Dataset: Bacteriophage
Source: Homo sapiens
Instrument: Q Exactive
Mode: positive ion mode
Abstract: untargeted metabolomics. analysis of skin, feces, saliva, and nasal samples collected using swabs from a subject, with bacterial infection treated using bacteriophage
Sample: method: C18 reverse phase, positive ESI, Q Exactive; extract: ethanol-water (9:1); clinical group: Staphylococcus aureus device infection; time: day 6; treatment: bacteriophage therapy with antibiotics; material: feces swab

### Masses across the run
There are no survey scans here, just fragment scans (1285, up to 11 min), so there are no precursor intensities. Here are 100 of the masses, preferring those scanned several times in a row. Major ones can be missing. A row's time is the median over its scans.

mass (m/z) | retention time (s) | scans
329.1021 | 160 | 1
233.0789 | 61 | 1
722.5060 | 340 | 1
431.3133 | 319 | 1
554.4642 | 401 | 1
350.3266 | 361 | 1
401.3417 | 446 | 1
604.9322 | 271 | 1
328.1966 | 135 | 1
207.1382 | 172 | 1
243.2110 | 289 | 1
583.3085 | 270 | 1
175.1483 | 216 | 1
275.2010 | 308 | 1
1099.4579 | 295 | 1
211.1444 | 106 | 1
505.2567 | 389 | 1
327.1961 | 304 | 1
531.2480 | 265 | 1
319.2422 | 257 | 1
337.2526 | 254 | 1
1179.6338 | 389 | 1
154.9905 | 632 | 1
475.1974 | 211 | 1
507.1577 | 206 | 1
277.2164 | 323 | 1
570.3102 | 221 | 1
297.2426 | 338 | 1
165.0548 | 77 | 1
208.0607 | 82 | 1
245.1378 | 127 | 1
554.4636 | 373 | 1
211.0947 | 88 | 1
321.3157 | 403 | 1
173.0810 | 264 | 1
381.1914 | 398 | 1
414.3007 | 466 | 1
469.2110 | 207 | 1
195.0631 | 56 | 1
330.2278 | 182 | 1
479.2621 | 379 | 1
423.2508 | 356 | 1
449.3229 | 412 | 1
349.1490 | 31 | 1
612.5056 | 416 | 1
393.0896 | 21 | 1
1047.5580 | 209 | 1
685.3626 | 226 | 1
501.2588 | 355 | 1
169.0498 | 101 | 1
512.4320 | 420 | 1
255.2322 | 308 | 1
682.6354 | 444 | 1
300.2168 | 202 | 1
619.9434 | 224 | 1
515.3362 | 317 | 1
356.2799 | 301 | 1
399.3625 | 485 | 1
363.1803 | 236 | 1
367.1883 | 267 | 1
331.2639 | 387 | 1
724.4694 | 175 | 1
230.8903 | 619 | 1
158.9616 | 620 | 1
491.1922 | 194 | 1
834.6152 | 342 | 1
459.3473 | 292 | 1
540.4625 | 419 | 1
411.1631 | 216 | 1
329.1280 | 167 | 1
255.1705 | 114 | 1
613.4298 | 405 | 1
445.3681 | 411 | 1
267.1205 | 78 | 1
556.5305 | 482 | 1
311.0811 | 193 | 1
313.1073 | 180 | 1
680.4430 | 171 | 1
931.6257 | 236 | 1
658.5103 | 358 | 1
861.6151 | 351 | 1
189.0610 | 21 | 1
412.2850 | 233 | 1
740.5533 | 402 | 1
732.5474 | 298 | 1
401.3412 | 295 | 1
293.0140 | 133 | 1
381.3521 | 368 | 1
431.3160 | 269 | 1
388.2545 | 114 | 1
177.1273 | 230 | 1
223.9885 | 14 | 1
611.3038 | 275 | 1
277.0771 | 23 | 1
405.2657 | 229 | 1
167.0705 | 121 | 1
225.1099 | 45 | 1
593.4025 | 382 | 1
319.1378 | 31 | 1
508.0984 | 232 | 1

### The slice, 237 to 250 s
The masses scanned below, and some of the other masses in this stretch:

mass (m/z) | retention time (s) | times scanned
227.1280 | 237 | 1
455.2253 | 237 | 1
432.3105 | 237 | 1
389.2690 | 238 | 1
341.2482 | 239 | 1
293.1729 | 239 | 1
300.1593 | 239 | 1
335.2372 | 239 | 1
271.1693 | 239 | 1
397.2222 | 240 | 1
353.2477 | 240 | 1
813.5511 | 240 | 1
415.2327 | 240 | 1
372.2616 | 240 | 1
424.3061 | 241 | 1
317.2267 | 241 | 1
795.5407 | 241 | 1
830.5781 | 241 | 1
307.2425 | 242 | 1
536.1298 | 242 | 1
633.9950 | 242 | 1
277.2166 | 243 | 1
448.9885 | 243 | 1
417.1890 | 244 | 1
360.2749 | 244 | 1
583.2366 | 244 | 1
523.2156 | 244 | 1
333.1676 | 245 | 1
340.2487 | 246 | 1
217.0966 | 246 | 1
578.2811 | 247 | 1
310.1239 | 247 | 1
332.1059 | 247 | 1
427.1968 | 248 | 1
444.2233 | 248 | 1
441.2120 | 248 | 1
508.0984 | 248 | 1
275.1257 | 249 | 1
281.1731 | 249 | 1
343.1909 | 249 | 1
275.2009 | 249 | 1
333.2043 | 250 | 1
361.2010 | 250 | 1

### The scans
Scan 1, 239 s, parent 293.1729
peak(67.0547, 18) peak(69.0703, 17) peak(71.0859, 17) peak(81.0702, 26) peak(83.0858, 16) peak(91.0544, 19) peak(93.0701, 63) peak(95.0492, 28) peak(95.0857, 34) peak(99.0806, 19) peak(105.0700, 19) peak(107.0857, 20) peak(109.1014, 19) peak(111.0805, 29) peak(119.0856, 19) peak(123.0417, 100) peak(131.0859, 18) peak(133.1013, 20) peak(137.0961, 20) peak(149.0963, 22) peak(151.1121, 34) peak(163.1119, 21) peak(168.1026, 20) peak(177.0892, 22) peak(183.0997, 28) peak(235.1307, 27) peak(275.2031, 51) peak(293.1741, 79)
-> C15H26NaO4+; most likely C15H26O4 as [M+Na]+. No structure assigned. A better scan would help confirm this.
Fragment ions: 67.0547 C5H7+ | 69.0703 C5H9+ | 71.0859 C5H11+ | 81.0702 C6H9+ | 83.0858 C6H11+ | 91.0544 C7H7+ | 93.0701 C7H9+ | 95.0492 C6H7O+ loss of C9H19NaO3 | 95.0857 C7H11+ loss of C8H15NaO4 | 99.0806 C6H11O+ loss of C9H15NaO3 | 105.0700 C8H9+ | 107.0857 C8H11+ loss of C7H15NaO4 | 109.1014 C8H13+ loss of C7H13NaO4 | 111.0805 C7H11O+ loss of C8H15NaO3 | 119.0856 C9H11+ | 123.0417 C5H8NaO2+ loss of C10H18O2 | 131.0859 C10H11+ | 133.1013 C10H13+ | 137.0961 C9H13O+ loss of C6H13NaO3 | 149.0963 C10H13O+ | 151.1121 C10H15O+ loss of C5H11NaO3 | 163.1119 C11H15O+ | 177.0892 C9H14NaO2+ loss of C6H12O2 | 183.0997 C8H16NaO3+ loss of C7H10O | 235.1307 C12H20NaO3+ loss of C3H6O | 293.1741 C15H26NaO4+ precursor

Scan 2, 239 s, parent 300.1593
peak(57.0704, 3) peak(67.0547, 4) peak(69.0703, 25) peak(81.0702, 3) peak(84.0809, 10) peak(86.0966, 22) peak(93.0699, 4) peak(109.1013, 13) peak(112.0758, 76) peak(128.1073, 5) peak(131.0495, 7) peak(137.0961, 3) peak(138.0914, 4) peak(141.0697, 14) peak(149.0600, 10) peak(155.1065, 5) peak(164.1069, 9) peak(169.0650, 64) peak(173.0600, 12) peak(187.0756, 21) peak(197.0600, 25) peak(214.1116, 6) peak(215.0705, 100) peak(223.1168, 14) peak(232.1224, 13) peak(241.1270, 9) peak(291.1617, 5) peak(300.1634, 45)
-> [M+H]+ of C18H21NO3; best candidate, uncertain: O=C(C=CC=CC=Cc1ccc(O)c(O)c1)N1CCCCC1.
Chance of each structure for C18H21NO3 [M+H]+: O=C(C=CC=CC=Cc1ccc(O)c(O)c1)N1CCCCC1 (0.54) | none of these (0.46)
Fragment ions: 67.0547 C5H7+ | 69.0703 C5H9+ | 84.0809 C5H10N+ | 86.0966 C5H12N+ | 93.0699 C7H9+ | 109.1013 C8H13+ loss of C10H9NO3 | 112.0758 C6H10NO+ loss of C12H12O2 | 128.1073 C7H14NO+ loss of C11H8O2 | 131.0495 C9H7O+ loss of C9H15NO2 | 141.0697 C11H9+ loss of C7H13NO3 | 149.0600 C9H9O2+ loss of C9H13NO | 155.1065 C9H15O2+ loss of C9H7NO | 164.1069 C10H14NO+ loss of C8H8O2 | 169.0650 C12H9O+ loss of C6H13NO2 | 173.0600 C11H9O2+ loss of C7H13NO | 187.0756 C12H11O2+ loss of C6H11NO | 197.0600 C13H9O2+ loss of C5H13NO | 215.0705 C13H11O3+ loss of C5H11N | 300.1634 C18H22NO3+ precursor

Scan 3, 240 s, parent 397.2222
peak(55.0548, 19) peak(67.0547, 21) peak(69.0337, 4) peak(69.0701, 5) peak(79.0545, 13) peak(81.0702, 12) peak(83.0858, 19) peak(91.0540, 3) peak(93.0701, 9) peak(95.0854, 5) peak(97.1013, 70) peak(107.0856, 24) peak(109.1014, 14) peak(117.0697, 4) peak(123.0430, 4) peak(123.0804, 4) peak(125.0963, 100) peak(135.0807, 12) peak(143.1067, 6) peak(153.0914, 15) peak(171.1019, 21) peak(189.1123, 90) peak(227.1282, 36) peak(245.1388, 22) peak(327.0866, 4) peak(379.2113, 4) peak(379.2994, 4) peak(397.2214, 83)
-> The ion is C21H33O7+. Another ion of the same compound would help confirm this.
Fragment ions: 55.0548 C4H7+ | 67.0547 C5H7+ | 69.0337 C4H5O+ | 69.0701 C5H9+ | 79.0545 C6H7+ | 81.0702 C6H9+ | 83.0858 C6H11+ | 93.0701 C7H9+ | 95.0854 C7H11+ | 97.1013 C7H13+ | 107.0856 C8H11+ | 109.1014 C8H13+ | 117.0697 C9H9+ | 125.0963 C8H13O+ | 135.0807 C9H11O+ | 143.1067 C8H15O2+ | 153.0914 C9H13O2+ | 171.1019 C9H15O3+ | 189.1123 C9H17O4+ | 227.1282 C12H19O4+ loss of C9H14O3 | 245.1388 C12H21O5+ loss of C9H12O2 | 397.2214 C21H33O7+ precursor

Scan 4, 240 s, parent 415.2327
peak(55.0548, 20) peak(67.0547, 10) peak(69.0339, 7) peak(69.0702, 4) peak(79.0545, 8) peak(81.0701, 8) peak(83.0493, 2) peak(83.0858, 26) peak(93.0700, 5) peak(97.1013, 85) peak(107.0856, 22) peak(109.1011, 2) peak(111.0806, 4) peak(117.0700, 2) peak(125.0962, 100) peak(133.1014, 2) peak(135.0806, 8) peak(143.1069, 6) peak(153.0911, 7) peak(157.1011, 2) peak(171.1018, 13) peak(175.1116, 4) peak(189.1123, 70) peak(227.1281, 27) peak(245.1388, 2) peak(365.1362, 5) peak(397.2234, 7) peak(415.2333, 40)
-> The ion is C21H35O8+.
Fragment ions: 55.0548 C4H7+ | 67.0547 C5H7+ | 69.0339 C4H5O+ | 69.0702 C5H9+ | 79.0545 C6H7+ | 81.0701 C6H9+ | 83.0858 C6H11+ | 93.0700 C7H9+ | 97.1013 C7H13+ | 107.0856 C8H11+ | 125.0962 C8H13O+ | 135.0806 C9H11O+ | 143.1069 C8H15O2+ | 153.0911 C9H13O2+ | 171.1018 C9H15O3+ | 189.1123 C9H17O4+ | 227.1281 C12H19O4+ loss of C9H16O4 | 397.2234 C21H33O7+ loss of H2O | 415.2333 C21H35O8+ precursor

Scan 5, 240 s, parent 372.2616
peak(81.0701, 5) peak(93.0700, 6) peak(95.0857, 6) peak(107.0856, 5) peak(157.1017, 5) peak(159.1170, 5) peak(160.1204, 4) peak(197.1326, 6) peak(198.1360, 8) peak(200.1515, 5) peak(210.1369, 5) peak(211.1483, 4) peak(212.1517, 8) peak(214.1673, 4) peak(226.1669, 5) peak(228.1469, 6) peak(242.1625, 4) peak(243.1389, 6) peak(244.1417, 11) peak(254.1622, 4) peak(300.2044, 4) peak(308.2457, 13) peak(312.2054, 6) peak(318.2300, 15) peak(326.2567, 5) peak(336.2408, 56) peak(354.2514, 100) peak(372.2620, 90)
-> Tentative composition C24H35O3+. What was isolated is the M+1 isotope of that ion.

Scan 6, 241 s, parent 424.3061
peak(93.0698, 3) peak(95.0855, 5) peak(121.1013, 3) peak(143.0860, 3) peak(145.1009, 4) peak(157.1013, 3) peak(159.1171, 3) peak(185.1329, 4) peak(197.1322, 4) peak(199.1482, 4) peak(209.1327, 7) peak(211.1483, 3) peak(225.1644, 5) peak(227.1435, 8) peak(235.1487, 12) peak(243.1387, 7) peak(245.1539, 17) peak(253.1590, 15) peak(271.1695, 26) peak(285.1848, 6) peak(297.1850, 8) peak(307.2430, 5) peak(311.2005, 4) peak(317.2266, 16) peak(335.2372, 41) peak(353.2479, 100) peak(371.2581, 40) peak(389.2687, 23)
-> [M+NH4]+ of C24H38O5; best candidate, uncertain: 7-Ketodeoxycholic acid, CC(CCC(=O)O)C1CCC2C3C(=O)CC4CC(O)CCC4(C)C3CC(O)C12C. Likely class: Steroids and steroid derivatives.
Chance of each structure for C24H38O5 [M+NH4]+: 7-Ketodeoxycholic acid, CC(CCC(=O)O)C1CCC2C3C(=O)CC4CC(O)CCC4(C)C3CC(O)C12C (0.66) | none of these (0.34)
Fragment ions: 95.0855 C7H11+ | 145.1009 C11H13+ | 209.1327 C16H17+ | 225.1644 C17H21+ | 227.1435 C16H19O+ | 307.2430 C23H31+ | 311.2005 C21H27O2+ | 335.2372 C24H31O+ | 353.2479 C24H33O2+ | 371.2581 C24H35O3+ loss of 2 H2O + NH3 | 389.2687 C24H37O4+ loss of H2O + NH3

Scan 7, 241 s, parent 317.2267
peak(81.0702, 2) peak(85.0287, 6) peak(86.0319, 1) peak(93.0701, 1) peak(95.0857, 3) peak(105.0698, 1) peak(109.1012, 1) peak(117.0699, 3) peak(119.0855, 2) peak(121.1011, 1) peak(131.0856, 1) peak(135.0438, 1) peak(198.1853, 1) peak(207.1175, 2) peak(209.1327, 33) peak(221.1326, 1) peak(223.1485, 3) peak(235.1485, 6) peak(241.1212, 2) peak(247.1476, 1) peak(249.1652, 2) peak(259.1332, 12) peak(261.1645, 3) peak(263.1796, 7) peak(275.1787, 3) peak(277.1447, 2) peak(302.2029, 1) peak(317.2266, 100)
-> Tentative composition C24H29+. Another ion of the same compound would help confirm this.
Fragment ions: 81.0702 C6H9+ | 95.0857 C7H11+ | 105.0698 C8H9+ | 117.0699 C9H9+ | 119.0855 C9H11+ loss of C15H18 | 207.1175 C16H15+ loss of C8H14 | 209.1327 C16H17+ loss of C8H12 | 223.1485 C17H19+ loss of C7H10 | 235.1485 C18H19+ loss of C6H10 | 261.1645 C20H21+ loss of C4H8 | 263.1796 C20H23+ loss of C4H6 | 317.2266 C24H29+ precursor

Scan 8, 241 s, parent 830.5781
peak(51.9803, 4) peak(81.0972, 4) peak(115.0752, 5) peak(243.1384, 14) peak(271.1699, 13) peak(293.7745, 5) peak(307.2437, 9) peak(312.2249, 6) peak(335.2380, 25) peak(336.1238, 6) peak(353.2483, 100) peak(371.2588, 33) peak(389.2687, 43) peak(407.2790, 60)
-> Elutes with scan 6, and together they fit one molecule, C24H38O5, as [M+NH4]+ there and [2M+NH4]+ here. From this scan alone: [2M+NH4]+ of C24H38O5; best candidate, uncertain: 3-alpha-7-beta-12-keto, CC(CCC(=O)O)C1CCC2C3C(O)CC4CC(O)CCC4(C)C3CC(=O)C12C. Likely class: Steroids and steroid derivatives. Another ion of the same compound would help confirm this.
Fragment ions: 115.0752 C6H11O2+ | 243.1384 C16H19O2+ | 271.1699 C18H23O2+ | 335.2380 C24H31O+ | 336.1238 C20H18NO4+ | 353.2483 C24H33O2+ | 371.2588 C24H35O3+ | 389.2687 C24H37O4+ | 407.2790 C24H39O5+

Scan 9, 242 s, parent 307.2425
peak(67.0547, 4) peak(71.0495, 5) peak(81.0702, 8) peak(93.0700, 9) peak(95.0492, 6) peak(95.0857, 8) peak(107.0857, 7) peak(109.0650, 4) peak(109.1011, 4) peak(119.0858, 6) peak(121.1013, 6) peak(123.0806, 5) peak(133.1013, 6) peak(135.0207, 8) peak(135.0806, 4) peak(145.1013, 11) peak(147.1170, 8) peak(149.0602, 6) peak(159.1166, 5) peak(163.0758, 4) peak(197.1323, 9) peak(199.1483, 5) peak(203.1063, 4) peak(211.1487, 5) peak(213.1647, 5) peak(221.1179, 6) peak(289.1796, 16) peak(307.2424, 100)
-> By mass alone: 159.1166 C12H15+, 147.1170 C11H15+, 145.1013 C11H13+, 133.1013 C10H13+, 121.1013 C9H13+, 119.0858 C9H11+, 109.1011 C8H13+, 107.0857 C8H11+, 95.0857 C7H11+, 95.0492 C6H7O+, 93.0700 C7H9+, 81.0702 C6H9+, 71.0495 C4H7O+, 67.0547 C5H7+. No formula scored well. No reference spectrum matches.

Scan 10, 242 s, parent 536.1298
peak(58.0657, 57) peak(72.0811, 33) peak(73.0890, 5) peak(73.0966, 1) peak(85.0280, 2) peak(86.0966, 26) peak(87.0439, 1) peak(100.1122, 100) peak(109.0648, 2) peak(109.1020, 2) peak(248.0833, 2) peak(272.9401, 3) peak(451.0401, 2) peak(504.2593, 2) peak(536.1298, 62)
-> By mass alone: 100.1122 C6H14N+, 86.0966 C5H12N+, 72.0811 C4H10N+, 58.0657 C3H8N+. Possible markers: 86.0966 (leucine or isoleucine immonium). Candidate ion formulas, none certain: C28H27NO6PS+, score 0.16. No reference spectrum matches.

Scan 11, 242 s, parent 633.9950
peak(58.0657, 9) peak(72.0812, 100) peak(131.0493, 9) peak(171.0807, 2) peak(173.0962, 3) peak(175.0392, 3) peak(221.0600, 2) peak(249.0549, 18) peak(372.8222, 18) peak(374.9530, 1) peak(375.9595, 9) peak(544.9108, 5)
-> By mass alone: 72.0812 C4H10N+, 58.0657 C3H8N+. No formula scored well. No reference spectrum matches.

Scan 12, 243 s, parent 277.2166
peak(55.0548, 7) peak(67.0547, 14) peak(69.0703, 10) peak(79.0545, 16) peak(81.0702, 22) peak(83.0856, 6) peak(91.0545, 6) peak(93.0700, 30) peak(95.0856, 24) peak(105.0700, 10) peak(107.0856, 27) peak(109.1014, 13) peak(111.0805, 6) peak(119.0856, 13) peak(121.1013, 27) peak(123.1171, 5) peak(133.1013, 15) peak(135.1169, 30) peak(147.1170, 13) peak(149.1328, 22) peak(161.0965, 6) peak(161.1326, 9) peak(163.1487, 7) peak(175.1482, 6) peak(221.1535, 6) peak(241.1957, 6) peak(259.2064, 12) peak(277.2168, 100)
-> The ion is C18H29O2+. Possibly formed in the source.
Fragment ions: 55.0548 C4H7+ | 67.0547 C5H7+ | 69.0703 C5H9+ | 79.0545 C6H7+ loss of C12H22O2 | 81.0702 C6H9+ loss of C12H20O2 | 83.0856 C6H11+ loss of C12H18O2 | 91.0545 C7H7+ loss of C11H22O2 | 93.0700 C7H9+ loss of C11H20O2 | 95.0856 C7H11+ loss of C11H18O2 | 105.0700 C8H9+ loss of C10H20O2 | 107.0856 C8H11+ loss of C10H18O2 | 109.1014 C8H13+ loss of C10H16O2 | 111.0805 C7H11O+ loss of C11H18O | 119.0856 C9H11+ loss of C9H18O2 | 121.1013 C9H13+ loss of C9H16O2 | 123.1171 C9H15+ loss of C9H14O2 | 133.1013 C10H13+ loss of C8H16O2 | 135.1169 C10H15+ loss of C8H14O2 | 147.1170 C11H15+ loss of C7H14O2 | 149.1328 C11H17+ loss of C7H12O2 | 161.0965 C11H13O+ loss of C7H16O | 161.1326 C12H17+ loss of C6H12O2 | 163.1487 C12H19+ loss of C6H10O2 | 175.1482 C13H19+ loss of C5H10O2 | 221.1535 C14H21O2+ loss of C4H8 | 241.1957 C18H25+ loss of 2 H2O | 259.2064 C18H27O+ loss of H2O | 277.2168 C18H29O2+ precursor

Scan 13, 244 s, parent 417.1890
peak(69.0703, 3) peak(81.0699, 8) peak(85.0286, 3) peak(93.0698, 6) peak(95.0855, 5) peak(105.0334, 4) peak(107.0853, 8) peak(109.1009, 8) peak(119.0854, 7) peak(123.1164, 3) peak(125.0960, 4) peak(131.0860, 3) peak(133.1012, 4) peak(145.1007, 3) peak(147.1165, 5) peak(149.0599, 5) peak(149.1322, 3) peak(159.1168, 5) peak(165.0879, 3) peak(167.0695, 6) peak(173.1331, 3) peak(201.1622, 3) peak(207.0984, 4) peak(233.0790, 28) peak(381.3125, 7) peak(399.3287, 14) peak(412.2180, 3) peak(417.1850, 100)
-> By mass alone: 173.1331 C13H17+, 159.1168 C12H15+, 133.1012 C10H13+, 131.0860 C10H11+, 125.0960 C8H13O+, 119.0854 C9H11+, 109.1009 C8H13+, 107.0853 C8H11+, 95.0855 C7H11+, 93.0698 C7H9+, 85.0286 C4H5O2+, 81.0699 C6H9+, 69.0703 C5H9+. No formula scored well. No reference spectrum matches.

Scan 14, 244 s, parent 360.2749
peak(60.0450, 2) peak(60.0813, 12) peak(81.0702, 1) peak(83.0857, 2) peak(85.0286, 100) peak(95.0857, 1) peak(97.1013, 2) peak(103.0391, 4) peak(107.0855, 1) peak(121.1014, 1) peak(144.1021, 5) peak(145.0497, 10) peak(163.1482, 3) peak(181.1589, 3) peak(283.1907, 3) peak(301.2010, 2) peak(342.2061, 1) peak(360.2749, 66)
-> [M+H]+ of CAR 12:0;O, C19H37NO5 (rule-based lipid annotation). The places of the oxygens and of any double bond are not determined.
Fragment ions: 60.0813 C3H10N+ | 85.0286 C4H5O2+ | 103.0391 C4H7O3+ | 144.1021 C7H14NO2+ | 145.0497 C6H9O4+ | 360.2749 C19H38NO5+ precursor

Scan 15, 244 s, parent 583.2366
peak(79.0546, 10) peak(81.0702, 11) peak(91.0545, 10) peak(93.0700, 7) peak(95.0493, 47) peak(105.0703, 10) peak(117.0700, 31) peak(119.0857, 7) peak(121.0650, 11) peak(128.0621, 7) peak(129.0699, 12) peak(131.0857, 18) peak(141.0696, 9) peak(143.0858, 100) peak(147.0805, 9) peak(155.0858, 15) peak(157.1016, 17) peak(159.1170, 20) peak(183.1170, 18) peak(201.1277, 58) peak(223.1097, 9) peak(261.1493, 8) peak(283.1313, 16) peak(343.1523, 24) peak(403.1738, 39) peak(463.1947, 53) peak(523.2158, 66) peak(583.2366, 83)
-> Tentative composition C26H40NaO13+.
Fragment ions: 79.0546 C6H7+ | 81.0702 C6H9+ | 91.0545 C7H7+ | 93.0700 C7H9+ | 95.0493 C6H7O+ | 105.0703 C8H9+ | 117.0700 C9H9+ | 119.0857 C9H11+ | 121.0650 C8H9O+ | 129.0699 C10H9+ | 131.0857 C10H11+ | 141.0696 C11H9+ | 143.0858 C11H11+ | 147.0805 C10H11O+ | 155.0858 C12H11+ | 157.1016 C12H13+ | 159.1170 C12H15+ | 183.1170 C14H15+ | 201.1277 C14H17O+ | 223.1097 C14H16NaO+ | 261.1493 C16H21O3+ | 283.1313 C16H20NaO3+ | 343.1523 C18H24NaO5+ | 403.1738 C20H28NaO7+ loss of C6H12O6 | 463.1947 C22H32NaO9+ loss of C4H8O4 | 523.2158 C24H36NaO11+ loss of C2H4O2 | 583.2366 C26H40NaO13+ precursor

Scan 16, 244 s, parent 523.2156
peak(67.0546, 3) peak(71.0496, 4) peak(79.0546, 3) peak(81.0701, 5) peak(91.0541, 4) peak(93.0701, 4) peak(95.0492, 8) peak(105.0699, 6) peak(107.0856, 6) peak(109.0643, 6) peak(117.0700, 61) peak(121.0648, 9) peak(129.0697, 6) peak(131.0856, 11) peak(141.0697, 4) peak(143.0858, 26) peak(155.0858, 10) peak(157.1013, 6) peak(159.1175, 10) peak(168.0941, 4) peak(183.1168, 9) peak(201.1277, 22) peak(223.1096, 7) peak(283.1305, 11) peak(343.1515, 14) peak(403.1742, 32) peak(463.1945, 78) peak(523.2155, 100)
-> C24H36NaO11+; most likely C24H36O11 as [M+Na]+. No structure assigned.
Fragment ions: 67.0546 C5H7+ | 71.0496 C4H7O+ | 79.0546 C6H7+ | 81.0701 C6H9+ | 91.0541 C7H7+ | 93.0701 C7H9+ | 95.0492 C6H7O+ | 105.0699 C8H9+ | 107.0856 C8H11+ | 109.0643 C7H9O+ | 117.0700 C9H9+ | 121.0648 C8H9O+ | 129.0697 C10H9+ | 131.0856 C10H11+ | 141.0697 C11H9+ | 143.0858 C11H11+ | 155.0858 C12H11+ | 157.1013 C12H13+ | 159.1175 C12H15+ | 183.1168 C14H15+ | 201.1277 C14H17O+ | 223.1096 C14H16NaO+ | 283.1305 C16H20NaO3+ | 343.1515 C18H24NaO5+ loss of C6H12O6 | 403.1742 C20H28NaO7+ loss of C4H8O4 | 463.1945 C22H32NaO9+ loss of C2H4O2 | 523.2155 C24H36NaO11+ precursor

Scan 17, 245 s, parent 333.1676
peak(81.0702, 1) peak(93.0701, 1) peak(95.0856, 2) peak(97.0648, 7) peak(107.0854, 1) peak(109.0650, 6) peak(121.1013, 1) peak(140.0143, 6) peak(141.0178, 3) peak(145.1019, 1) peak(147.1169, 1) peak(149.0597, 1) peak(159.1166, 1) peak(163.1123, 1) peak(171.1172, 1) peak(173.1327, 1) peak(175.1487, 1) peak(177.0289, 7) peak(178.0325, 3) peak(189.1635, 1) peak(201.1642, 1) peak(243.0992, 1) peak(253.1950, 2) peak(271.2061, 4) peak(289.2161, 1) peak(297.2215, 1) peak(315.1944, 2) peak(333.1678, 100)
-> Tentative composition C17H26NaO5+.
Fragment ions: 81.0702 C6H9+ | 93.0701 C7H9+ | 95.0856 C7H11+ | 97.0648 C6H9O+ | 107.0854 C8H11+ | 109.0650 C7H9O+ | 121.1013 C9H13+ | 145.1019 C11H13+ loss of C6H13NaO5 | 147.1169 C11H15+ loss of C6H11NaO5 | 149.0597 C9H9O2+ loss of C8H17NaO3 | 159.1166 C12H15+ loss of C5H11NaO5 | 163.1123 C11H15O+ loss of C6H11NaO4 | 171.1172 C13H15+ | 173.1327 C13H17+ loss of C4H9NaO5 | 175.1487 C13H19+ loss of C4H7NaO5 | 189.1635 C14H21+ loss of C3H5NaO5 | 201.1642 C15H21+ loss of C2H5NaO5 | 243.0992 C13H16NaO3+ loss of C4H10O2 | 333.1678 C17H26NaO5+ precursor

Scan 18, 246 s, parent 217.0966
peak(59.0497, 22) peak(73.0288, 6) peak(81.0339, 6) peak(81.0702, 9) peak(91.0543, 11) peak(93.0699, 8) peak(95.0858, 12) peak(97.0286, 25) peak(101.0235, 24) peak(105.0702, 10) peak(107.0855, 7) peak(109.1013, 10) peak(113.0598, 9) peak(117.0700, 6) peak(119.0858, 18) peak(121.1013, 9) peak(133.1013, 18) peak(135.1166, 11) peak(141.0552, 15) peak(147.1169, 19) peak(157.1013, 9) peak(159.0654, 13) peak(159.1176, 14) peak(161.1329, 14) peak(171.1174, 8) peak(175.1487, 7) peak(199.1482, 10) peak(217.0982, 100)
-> By mass alone: 159.0654 C7H11O4+, 141.0552 C7H9O3+, 135.1166 C10H15+, 133.1013 C10H13+, 121.1013 C9H13+, 119.0858 C9H11+, 117.0700 C9H9+, 113.0598 C6H9O2+, 109.1013 C8H13+, 107.0855 C8H11+, 105.0702 C8H9+, 97.0286 C5H5O2+, 95.0858 C7H11+, 93.0699 C7H9+, 91.0543 C7H7+, 81.0702 C6H9+, 81.0339 C5H5O+, 73.0288 C3H5O2+, 59.0497 C3H7O+. Possible markers: 91.0543 (benzyl or tropylium). No formula scored well. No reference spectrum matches.

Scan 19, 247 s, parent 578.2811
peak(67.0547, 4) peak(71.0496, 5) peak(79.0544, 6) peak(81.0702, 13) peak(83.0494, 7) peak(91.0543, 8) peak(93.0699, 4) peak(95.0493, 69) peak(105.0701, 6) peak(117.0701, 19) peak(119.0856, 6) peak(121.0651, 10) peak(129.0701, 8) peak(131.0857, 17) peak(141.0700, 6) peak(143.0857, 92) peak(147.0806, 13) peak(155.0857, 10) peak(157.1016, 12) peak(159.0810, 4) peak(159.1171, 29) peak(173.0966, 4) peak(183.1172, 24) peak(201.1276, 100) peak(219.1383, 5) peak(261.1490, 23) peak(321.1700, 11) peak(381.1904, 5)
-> C26H44NO13+; most likely C26H40O13 as [M+NH4]+. No structure assigned.
Fragment ions: 71.0496 C4H7O+ | 79.0544 C6H7+ | 81.0702 C6H9+ | 83.0494 C5H7O+ | 91.0543 C7H7+ | 93.0699 C7H9+ | 95.0493 C6H7O+ | 105.0701 C8H9+ | 117.0701 C9H9+ | 119.0856 C9H11+ | 121.0651 C8H9O+ | 129.0701 C10H9+ | 131.0857 C10H11+ | 141.0700 C11H9+ | 143.0857 C11H11+ | 147.0806 C10H11O+ | 155.0857 C12H11+ | 157.1016 C12H13+ | 159.0810 C11H11O+ | 159.1171 C12H15+ | 173.0966 C12H13O+ | 183.1172 C14H15+ | 201.1276 C14H17O+ | 219.1383 C14H19O2+ | 261.1490 C16H21O3+ | 321.1700 C18H25O5+ | 381.1904 C20H29O7+ loss of C6H15NO6

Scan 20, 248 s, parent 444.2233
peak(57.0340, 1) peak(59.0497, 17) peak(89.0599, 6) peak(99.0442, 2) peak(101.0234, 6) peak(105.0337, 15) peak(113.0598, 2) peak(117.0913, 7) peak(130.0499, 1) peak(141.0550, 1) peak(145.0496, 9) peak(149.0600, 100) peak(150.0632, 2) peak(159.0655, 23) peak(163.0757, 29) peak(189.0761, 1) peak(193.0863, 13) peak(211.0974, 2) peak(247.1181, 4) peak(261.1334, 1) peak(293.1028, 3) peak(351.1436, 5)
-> C21H34NO9+; most likely C21H30O9 as [M+NH4]+. No structure assigned. Likely class: Benzene and substituted derivatives.
Fragment ions: 59.0497 C3H7O+ | 89.0599 C4H9O2+ | 101.0234 C4H5O3+ | 105.0337 C7H5O+ | 117.0913 C6H13O2+ | 145.0496 C6H9O4+ | 149.0600 C9H9O2+ | 159.0655 C7H11O4+ | 163.0757 C10H11O2+ | 193.0863 C11H13O3+ | 247.1181 C11H19O6+ loss of C10H15NO3 | 351.1436 C18H23O7+

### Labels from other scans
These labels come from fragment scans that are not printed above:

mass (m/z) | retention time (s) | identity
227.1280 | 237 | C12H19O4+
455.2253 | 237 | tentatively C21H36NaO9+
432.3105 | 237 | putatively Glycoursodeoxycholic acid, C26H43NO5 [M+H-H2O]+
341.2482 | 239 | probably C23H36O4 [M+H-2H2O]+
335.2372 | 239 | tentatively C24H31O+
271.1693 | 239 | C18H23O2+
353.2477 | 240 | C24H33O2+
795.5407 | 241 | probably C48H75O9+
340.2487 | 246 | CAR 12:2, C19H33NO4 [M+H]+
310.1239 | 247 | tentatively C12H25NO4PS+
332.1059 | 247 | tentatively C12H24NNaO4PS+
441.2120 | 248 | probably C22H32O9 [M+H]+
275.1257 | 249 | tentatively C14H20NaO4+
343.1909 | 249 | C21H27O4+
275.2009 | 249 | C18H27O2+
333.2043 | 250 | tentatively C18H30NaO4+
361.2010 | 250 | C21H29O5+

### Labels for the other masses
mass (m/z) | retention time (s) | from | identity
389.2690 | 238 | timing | probably [M+H-H2O]+ of the molecule that gives 424.3061 (tentatively 7-Ketodeoxycholic acid)
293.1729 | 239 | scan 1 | probably C15H26O4 [M+Na]+
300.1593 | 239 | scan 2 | tentatively O=C(C=CC=CC=Cc1ccc(O)c(O)c1)N1CCCCC1, C18H21NO3 [M+H]+
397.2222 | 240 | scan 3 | probably C21H33O7+
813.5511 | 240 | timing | probably [2M+H]+ of the molecule that gives 424.3061 (tentatively 7-Ketodeoxycholic acid)
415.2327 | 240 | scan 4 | C21H35O8+
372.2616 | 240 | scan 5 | perhaps an isotope peak of C24H35O3+
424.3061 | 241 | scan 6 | tentatively 7-Ketodeoxycholic acid, C24H38O5 [M+NH4]+
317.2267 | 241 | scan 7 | tentatively C24H29+
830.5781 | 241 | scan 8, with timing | tentatively 3-alpha-7-beta-12-keto, C24H38O5 [2M+NH4]+, though it may just be [2M+NH4]+ of the molecule that gives 424.3061 (tentatively 7-Ketodeoxycholic acid)
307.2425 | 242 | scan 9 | unknown
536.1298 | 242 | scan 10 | unknown
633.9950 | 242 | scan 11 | unknown
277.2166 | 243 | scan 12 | C18H29O2+
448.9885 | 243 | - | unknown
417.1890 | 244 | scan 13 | unknown
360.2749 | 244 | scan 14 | CAR 12:0;O, C19H37NO5 [M+H]+
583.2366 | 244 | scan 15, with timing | probably [M+Na]+ of the molecule that gives 578.2811 (C26H40O13)
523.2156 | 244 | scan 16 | probably C24H36O11 [M+Na]+
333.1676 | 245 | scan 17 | tentatively C17H26NaO5+
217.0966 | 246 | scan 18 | unknown
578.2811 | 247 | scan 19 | probably C26H40O13 [M+NH4]+
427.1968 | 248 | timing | probably [M+H]+ of the molecule that gives 444.2233 (C21H30O9)
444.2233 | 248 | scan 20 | probably C21H30O9 [M+NH4]+
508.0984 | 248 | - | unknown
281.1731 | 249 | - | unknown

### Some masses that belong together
- At 241 s, 3 masses probably come from one molecule, tentatively 7-Ketodeoxycholic acid (C24H38O5): 424.3061 [M+NH4]+, 389.2690 [M+H-H2O]+ and 813.5511 [2M+H]+.
- At 247 s, 2 masses probably come from one molecule, C26H40O13: 578.2811 [M+NH4]+ and 583.2366 [M+Na]+.
- At 248 s, 2 masses probably come from one molecule, C21H30O9: 444.2233 [M+NH4]+ and 427.1968 [M+H]+.